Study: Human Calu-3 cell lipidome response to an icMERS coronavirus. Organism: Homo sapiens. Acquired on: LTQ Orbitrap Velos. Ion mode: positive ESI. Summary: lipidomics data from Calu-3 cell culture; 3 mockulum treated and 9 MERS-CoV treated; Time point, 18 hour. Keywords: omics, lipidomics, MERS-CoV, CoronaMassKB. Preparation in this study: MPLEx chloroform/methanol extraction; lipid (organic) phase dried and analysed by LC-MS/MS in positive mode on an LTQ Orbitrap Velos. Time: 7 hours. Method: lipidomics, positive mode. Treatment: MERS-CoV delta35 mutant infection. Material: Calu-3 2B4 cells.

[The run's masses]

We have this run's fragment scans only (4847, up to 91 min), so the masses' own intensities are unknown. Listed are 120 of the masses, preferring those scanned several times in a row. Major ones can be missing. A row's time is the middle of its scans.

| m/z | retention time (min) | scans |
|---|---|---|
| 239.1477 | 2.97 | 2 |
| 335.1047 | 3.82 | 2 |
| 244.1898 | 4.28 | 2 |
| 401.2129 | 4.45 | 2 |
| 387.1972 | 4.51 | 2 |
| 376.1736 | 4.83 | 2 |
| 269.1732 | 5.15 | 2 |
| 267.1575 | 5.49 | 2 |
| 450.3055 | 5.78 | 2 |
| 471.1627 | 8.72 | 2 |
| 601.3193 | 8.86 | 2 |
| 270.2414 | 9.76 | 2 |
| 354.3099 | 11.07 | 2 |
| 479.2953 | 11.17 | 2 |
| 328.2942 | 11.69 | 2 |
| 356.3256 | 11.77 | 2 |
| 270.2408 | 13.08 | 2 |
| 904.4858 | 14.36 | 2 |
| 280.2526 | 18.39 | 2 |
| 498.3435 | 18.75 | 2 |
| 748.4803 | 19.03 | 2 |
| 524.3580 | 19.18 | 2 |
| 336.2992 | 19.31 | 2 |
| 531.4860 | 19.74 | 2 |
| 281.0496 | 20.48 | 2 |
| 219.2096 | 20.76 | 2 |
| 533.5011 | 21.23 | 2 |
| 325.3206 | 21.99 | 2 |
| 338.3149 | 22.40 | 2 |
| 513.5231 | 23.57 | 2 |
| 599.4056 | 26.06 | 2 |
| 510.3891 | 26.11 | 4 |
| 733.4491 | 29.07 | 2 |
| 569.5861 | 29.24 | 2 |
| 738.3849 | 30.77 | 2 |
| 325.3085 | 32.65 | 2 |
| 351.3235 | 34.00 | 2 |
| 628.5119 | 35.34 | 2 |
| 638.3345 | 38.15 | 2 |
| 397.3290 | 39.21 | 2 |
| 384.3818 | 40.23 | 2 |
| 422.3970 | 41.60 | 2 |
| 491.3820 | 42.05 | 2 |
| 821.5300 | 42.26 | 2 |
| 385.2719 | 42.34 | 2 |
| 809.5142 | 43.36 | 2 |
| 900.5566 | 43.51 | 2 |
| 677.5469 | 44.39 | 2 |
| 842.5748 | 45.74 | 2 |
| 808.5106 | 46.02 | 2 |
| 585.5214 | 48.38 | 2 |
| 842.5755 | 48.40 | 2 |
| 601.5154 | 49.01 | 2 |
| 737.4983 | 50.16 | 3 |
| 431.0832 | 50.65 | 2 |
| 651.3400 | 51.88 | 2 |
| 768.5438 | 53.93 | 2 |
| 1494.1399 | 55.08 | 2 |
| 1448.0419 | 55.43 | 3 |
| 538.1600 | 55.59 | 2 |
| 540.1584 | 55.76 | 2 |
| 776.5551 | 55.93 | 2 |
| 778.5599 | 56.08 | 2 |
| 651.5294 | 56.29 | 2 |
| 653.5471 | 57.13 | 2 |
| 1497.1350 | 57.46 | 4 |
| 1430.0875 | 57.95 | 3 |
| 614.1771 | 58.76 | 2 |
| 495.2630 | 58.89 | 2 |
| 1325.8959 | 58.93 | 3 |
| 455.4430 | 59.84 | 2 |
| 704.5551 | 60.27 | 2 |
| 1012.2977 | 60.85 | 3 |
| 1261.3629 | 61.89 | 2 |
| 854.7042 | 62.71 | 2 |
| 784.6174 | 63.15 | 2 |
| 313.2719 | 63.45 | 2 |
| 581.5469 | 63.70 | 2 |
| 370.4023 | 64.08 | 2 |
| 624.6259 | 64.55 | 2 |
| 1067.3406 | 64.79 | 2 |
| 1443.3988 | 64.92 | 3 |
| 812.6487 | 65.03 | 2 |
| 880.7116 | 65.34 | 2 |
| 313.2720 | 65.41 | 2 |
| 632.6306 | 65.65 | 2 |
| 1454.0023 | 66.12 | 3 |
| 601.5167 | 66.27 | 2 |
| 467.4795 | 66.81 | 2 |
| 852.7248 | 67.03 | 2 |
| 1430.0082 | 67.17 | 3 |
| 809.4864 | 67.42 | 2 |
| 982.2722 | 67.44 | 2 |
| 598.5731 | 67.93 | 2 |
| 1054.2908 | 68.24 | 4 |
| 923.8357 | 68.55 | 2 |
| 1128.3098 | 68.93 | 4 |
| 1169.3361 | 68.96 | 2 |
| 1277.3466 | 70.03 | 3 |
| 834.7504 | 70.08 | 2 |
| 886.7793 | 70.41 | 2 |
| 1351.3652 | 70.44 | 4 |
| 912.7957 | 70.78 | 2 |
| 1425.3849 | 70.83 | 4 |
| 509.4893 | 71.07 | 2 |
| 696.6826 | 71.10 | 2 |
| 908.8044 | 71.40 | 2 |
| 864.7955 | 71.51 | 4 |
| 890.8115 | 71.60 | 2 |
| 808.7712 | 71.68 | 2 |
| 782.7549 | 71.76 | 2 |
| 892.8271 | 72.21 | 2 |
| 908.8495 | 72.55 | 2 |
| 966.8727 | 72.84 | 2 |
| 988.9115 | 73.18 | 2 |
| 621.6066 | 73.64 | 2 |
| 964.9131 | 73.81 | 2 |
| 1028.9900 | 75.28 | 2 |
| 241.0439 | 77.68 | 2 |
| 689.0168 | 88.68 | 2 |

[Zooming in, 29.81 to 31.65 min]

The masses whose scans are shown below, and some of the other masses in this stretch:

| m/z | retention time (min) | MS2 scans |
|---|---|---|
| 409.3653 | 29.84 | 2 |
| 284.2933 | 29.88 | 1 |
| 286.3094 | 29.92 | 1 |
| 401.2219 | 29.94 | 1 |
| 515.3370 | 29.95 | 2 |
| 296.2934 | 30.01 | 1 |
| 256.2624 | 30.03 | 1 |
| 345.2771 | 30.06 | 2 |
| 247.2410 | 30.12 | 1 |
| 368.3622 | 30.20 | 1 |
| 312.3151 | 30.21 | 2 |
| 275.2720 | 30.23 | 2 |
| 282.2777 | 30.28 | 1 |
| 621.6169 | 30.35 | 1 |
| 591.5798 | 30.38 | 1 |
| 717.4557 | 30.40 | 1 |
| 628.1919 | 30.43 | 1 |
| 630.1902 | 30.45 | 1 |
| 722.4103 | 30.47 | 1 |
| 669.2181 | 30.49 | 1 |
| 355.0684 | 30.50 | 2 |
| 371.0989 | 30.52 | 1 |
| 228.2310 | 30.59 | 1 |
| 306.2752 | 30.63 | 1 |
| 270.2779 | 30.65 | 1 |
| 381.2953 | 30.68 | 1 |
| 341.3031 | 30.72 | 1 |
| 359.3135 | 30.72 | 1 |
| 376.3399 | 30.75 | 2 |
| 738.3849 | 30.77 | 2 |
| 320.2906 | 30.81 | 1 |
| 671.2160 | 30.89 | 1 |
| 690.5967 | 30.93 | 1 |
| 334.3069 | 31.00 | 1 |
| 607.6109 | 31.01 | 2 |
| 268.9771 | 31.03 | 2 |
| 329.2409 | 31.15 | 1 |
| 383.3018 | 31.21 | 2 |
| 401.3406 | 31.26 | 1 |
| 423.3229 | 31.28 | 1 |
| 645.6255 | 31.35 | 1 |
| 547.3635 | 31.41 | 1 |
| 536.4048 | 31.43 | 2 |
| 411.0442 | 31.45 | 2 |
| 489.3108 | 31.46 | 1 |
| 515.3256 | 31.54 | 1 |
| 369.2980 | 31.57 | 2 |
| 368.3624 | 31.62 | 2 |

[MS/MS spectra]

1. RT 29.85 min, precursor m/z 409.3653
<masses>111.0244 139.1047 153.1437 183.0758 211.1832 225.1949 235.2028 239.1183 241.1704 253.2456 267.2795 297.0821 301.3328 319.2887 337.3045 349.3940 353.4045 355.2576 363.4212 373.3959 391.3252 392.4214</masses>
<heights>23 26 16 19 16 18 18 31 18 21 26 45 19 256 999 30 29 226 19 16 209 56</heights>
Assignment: Composition C26H49O3+; not identified further. This scan alone may not settle the call. Some main peaks are unassigned, so the spectrum may be mixed.

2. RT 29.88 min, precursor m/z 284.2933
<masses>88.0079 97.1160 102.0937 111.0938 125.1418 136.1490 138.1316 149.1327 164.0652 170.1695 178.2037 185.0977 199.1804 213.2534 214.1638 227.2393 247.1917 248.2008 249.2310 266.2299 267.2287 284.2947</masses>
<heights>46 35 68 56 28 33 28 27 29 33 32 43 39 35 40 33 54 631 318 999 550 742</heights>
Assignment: Best ion formula, uncertain: C18H38NO+. Some main peaks are unassigned, so the spectrum may be mixed.

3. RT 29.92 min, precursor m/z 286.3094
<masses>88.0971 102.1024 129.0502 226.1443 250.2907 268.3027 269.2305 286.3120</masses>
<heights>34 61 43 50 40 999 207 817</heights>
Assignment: Composition C18H40NO+; not identified further. This scan alone may not settle the call.

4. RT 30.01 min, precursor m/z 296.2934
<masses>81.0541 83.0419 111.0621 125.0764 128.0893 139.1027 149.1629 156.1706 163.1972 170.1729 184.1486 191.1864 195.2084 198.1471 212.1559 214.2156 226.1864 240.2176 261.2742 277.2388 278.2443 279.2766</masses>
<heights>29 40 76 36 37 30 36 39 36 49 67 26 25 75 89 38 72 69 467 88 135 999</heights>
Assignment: Best ion formula, uncertain: C19H38NO+. This scan alone may not settle the call. Some main peaks are unassigned, so the spectrum may be mixed.

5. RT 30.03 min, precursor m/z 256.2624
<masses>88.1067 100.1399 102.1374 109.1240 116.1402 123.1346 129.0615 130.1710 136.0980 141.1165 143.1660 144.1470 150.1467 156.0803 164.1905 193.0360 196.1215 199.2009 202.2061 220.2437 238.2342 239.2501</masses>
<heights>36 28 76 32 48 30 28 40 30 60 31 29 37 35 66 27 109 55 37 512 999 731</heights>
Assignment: Best ion formula, uncertain: C16H34NO+. This scan alone may not settle the call. Some main peaks are unassigned, so the spectrum may be mixed.

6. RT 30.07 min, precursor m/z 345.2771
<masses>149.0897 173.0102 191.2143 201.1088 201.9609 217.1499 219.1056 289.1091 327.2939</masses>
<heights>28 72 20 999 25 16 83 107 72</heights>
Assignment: Composition C23H37O2+; not identified further. This scan alone may not settle the call. Some main peaks are unassigned, so the spectrum may be mixed.

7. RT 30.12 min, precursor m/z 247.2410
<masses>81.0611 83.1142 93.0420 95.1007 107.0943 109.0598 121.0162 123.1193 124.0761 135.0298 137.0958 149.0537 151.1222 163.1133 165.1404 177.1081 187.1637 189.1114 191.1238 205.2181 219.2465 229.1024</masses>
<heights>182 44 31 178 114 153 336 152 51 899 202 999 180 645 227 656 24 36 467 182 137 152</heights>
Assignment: Composition C18H31+; not identified further. This scan alone may not settle the call. Some main peaks are unassigned, so the spectrum may be mixed.

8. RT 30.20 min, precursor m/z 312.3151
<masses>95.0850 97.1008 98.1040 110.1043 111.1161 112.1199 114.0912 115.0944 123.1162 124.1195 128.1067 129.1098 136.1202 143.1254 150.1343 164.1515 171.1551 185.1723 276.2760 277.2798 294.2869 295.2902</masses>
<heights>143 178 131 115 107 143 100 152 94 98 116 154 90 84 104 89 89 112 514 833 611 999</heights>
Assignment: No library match. No formula scored well. Losses from the precursor: NH3 to 295.2902, H2O + NH3 to 277.2798. Small ions: 111.1161 C8H15+, 97.1008 C7H13+, 95.0850 C7H11+.

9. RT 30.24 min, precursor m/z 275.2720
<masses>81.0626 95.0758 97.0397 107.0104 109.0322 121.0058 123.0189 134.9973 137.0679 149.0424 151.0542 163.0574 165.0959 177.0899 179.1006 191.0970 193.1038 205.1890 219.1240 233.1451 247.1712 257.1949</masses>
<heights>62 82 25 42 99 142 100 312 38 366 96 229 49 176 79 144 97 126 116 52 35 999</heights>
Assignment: Composition C20H35+; not identified further. This scan alone may not settle the call. Some main peaks are unassigned, so the spectrum may be mixed.

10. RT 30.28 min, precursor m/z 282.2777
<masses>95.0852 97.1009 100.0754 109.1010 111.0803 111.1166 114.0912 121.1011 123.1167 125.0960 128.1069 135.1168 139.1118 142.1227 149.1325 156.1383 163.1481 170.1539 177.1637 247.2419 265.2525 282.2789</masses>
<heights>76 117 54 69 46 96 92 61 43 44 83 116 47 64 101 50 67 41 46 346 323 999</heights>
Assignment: Assigned ions: 265.2525 C18H33O+, 247.2419 C18H31+, 135.1168 C10H15+, 97.1009 C7H13+. A weak lead: FA 18:1 amide, C18H35NO, [M+H]+.

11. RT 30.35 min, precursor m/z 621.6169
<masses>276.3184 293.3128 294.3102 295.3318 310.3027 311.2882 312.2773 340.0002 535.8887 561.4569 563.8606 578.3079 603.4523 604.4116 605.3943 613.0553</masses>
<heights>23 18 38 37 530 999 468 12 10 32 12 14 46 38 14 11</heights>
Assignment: Best ion formula, uncertain: C40H79N2O2+. What was isolated is the M+2 isotope of that ion.

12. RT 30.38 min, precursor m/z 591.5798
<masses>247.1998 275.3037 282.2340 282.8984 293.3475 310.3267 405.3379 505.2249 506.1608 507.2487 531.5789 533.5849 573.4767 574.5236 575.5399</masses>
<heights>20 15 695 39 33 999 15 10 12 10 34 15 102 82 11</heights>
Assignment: Best ion formula, uncertain: C38H75N2O2+. This scan alone may not settle the call. Some main peaks are unassigned, so the spectrum may be mixed.

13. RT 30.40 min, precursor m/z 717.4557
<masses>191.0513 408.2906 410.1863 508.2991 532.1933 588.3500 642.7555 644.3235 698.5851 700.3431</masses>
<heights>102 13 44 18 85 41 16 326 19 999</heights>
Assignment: Best ion formula, uncertain: C42H61N4O6+. This scan alone may not settle the call. Some main peaks are unassigned, so the spectrum may be mixed.

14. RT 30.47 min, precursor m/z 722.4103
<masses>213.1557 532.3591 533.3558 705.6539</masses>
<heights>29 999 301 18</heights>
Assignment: Best ion formula, uncertain: C42H57N3NaO6+. This scan alone may not settle the call.

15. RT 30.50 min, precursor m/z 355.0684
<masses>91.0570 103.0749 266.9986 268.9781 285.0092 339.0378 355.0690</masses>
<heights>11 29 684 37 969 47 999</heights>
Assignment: Likely siloxane background ion.

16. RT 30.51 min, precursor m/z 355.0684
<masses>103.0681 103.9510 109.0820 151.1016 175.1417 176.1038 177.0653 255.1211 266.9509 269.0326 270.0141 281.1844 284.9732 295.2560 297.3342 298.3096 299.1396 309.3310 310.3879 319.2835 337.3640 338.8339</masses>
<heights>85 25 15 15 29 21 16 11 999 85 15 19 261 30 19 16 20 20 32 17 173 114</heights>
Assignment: Likely siloxane background ion. This scan alone may not settle the call.

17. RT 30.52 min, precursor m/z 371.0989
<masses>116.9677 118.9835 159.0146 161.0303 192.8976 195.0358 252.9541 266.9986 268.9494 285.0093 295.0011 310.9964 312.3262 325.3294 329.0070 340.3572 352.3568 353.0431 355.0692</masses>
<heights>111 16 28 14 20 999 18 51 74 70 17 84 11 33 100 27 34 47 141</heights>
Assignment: Likely siloxane background ion. This scan alone may not settle the call.

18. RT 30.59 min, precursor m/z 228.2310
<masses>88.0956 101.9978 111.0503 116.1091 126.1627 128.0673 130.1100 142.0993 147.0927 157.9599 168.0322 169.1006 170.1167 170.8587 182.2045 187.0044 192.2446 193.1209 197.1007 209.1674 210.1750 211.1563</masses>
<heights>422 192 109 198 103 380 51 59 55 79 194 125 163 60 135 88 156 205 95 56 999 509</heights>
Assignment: Best ion formula, uncertain: C14H30NO+. Some main peaks are unassigned, so the spectrum may be mixed.

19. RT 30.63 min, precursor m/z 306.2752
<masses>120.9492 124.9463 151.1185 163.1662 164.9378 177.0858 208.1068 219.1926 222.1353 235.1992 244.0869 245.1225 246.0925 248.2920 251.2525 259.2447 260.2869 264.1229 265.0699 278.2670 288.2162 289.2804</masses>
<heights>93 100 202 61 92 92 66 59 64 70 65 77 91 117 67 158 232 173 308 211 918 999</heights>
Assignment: Best ion formula, uncertain: C18H37NNaO+. Another ion of the same compound would help confirm this. Some main peaks are unassigned, so the spectrum may be mixed.

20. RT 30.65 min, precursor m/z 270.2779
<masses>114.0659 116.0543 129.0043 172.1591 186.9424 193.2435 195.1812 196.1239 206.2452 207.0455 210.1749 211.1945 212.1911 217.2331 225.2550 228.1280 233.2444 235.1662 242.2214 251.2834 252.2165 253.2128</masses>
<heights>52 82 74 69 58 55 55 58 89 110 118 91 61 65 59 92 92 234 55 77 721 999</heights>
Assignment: Best ion formula, uncertain: C17H36NO+. This scan alone may not settle the call. Some main peaks are unassigned, so the spectrum may be mixed.

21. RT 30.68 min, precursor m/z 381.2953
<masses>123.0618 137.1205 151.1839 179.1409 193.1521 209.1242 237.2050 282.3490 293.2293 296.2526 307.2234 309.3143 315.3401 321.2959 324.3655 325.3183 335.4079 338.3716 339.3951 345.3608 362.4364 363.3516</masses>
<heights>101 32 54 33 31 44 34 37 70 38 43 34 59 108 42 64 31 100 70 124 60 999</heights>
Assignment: Best ion formula, uncertain: C21H42NaO4+. Another ion of the same compound would help confirm this.

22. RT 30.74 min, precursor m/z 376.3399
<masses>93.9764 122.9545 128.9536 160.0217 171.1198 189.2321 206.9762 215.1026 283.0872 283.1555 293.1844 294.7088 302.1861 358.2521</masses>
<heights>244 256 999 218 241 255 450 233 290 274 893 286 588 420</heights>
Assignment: Best ion formula, uncertain: C21H46NO4+. This scan alone may not settle the call.

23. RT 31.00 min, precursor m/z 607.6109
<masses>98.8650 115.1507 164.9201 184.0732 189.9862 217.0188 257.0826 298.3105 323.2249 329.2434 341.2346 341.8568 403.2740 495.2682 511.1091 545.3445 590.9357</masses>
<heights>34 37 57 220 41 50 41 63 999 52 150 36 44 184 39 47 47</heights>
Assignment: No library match. Tentative formulas, best first: C39H79N2O2+ 0.09.

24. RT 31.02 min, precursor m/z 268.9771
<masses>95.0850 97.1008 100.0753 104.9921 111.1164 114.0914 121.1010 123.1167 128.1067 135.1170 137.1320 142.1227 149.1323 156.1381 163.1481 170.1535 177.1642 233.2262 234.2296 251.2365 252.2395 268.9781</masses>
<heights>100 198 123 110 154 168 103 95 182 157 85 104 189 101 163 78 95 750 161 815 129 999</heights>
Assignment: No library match. No formula scored well.

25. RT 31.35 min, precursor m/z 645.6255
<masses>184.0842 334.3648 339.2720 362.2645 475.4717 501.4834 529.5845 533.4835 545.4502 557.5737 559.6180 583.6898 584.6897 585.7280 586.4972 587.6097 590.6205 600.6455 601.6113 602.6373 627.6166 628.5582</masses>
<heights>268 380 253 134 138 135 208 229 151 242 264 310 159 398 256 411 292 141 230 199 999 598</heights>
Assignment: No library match. No formula scored well. Losses from the precursor: H2O to 627.6166.

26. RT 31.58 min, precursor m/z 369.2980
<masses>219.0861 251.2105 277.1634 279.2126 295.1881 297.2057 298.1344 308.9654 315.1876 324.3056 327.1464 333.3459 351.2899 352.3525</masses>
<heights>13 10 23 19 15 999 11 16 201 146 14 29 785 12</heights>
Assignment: Best ion formula, uncertain: C22H41O4+.
Candidates for C22H40O4 [M+H]+, with the chance of each:
  CCCCC(CC)CC(C)=CC1(CC)CC(CC)C(CC(=O)OC)OO1 10%
  CCCCC(CC)CC(=CC1(CC)CC(CC)C(CC(=O)O)OO1)CC 4%
  something else 86%

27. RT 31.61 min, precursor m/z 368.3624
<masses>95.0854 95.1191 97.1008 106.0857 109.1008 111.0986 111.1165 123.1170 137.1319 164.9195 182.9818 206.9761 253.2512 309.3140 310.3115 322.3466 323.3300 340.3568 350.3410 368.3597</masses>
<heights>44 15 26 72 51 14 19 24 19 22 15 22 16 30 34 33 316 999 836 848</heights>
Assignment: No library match. No formula scored well. Small ions: 109.1008 C8H13+, 106.0857 C4H12NO2+.

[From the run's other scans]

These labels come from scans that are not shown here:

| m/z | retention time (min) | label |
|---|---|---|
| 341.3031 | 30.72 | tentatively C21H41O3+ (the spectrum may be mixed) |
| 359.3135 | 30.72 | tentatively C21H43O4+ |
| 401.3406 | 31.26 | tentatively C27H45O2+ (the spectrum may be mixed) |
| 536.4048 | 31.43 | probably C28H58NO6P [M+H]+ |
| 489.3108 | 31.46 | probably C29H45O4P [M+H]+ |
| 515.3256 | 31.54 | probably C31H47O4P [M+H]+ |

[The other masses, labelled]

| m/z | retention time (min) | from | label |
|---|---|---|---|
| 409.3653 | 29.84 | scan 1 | probably C26H49O3+ (the spectrum may be mixed) |
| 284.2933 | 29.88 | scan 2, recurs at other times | tentatively C18H38NO+ (the spectrum may be mixed) (perhaps background, or a peak's tail) |
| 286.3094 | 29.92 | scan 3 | probably C18H40NO+ |
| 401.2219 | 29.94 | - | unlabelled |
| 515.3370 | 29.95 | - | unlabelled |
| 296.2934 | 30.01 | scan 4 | tentatively C19H38NO+ (the spectrum may be mixed) |
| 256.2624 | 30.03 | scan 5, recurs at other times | tentatively C16H34NO+ (the spectrum may be mixed) (perhaps background, or a peak's tail) |
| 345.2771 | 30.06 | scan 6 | probably C23H37O2+ (the spectrum may be mixed) |
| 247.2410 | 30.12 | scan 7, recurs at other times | probably C18H31+ (the spectrum may be mixed) (perhaps background, or a peak's tail) |
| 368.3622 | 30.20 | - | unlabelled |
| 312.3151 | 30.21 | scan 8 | unlabelled |
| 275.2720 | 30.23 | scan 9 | probably C20H35+ (the spectrum may be mixed) |
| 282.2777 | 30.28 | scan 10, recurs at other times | tentatively FA 18:1 amide, C18H35NO [M+H]+, usually a lab contaminant (perhaps background, or a peak's tail) |
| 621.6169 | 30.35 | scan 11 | perhaps an isotope peak of C40H79N2O2+ |
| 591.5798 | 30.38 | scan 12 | tentatively C38H75N2O2+ (the spectrum may be mixed) |
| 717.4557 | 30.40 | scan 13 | tentatively C42H61N4O6+ (the spectrum may be mixed) |
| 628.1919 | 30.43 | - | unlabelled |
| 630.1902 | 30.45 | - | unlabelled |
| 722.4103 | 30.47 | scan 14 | tentatively C42H57N3NaO6+ |
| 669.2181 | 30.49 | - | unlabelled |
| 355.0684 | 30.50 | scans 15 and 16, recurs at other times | probably a siloxane background ion (perhaps background, or a peak's tail) |
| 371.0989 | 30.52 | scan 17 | probably a siloxane background ion |
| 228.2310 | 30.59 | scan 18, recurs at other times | tentatively C14H30NO+ (the spectrum may be mixed) (perhaps background, or a peak's tail) |
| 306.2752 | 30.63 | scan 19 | tentatively C18H37NNaO+ (the spectrum may be mixed) |
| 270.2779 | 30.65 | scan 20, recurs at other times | tentatively C17H36NO+ (the spectrum may be mixed) (perhaps background, or a peak's tail) |
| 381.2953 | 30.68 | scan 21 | tentatively C21H42NaO4+ |
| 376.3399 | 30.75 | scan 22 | tentatively C21H46NO4+ |
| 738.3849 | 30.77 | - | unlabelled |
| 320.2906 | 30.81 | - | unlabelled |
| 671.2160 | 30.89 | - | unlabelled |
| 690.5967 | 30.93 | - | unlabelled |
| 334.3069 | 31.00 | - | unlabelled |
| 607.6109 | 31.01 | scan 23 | unlabelled |
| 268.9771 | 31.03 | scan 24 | unlabelled |
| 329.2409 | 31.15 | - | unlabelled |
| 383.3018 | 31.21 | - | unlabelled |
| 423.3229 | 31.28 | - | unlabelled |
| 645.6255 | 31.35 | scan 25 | unlabelled |
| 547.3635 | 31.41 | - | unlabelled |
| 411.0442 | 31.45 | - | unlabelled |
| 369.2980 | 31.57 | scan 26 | tentatively C22H41O4+ |
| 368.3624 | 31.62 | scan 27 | unlabelled |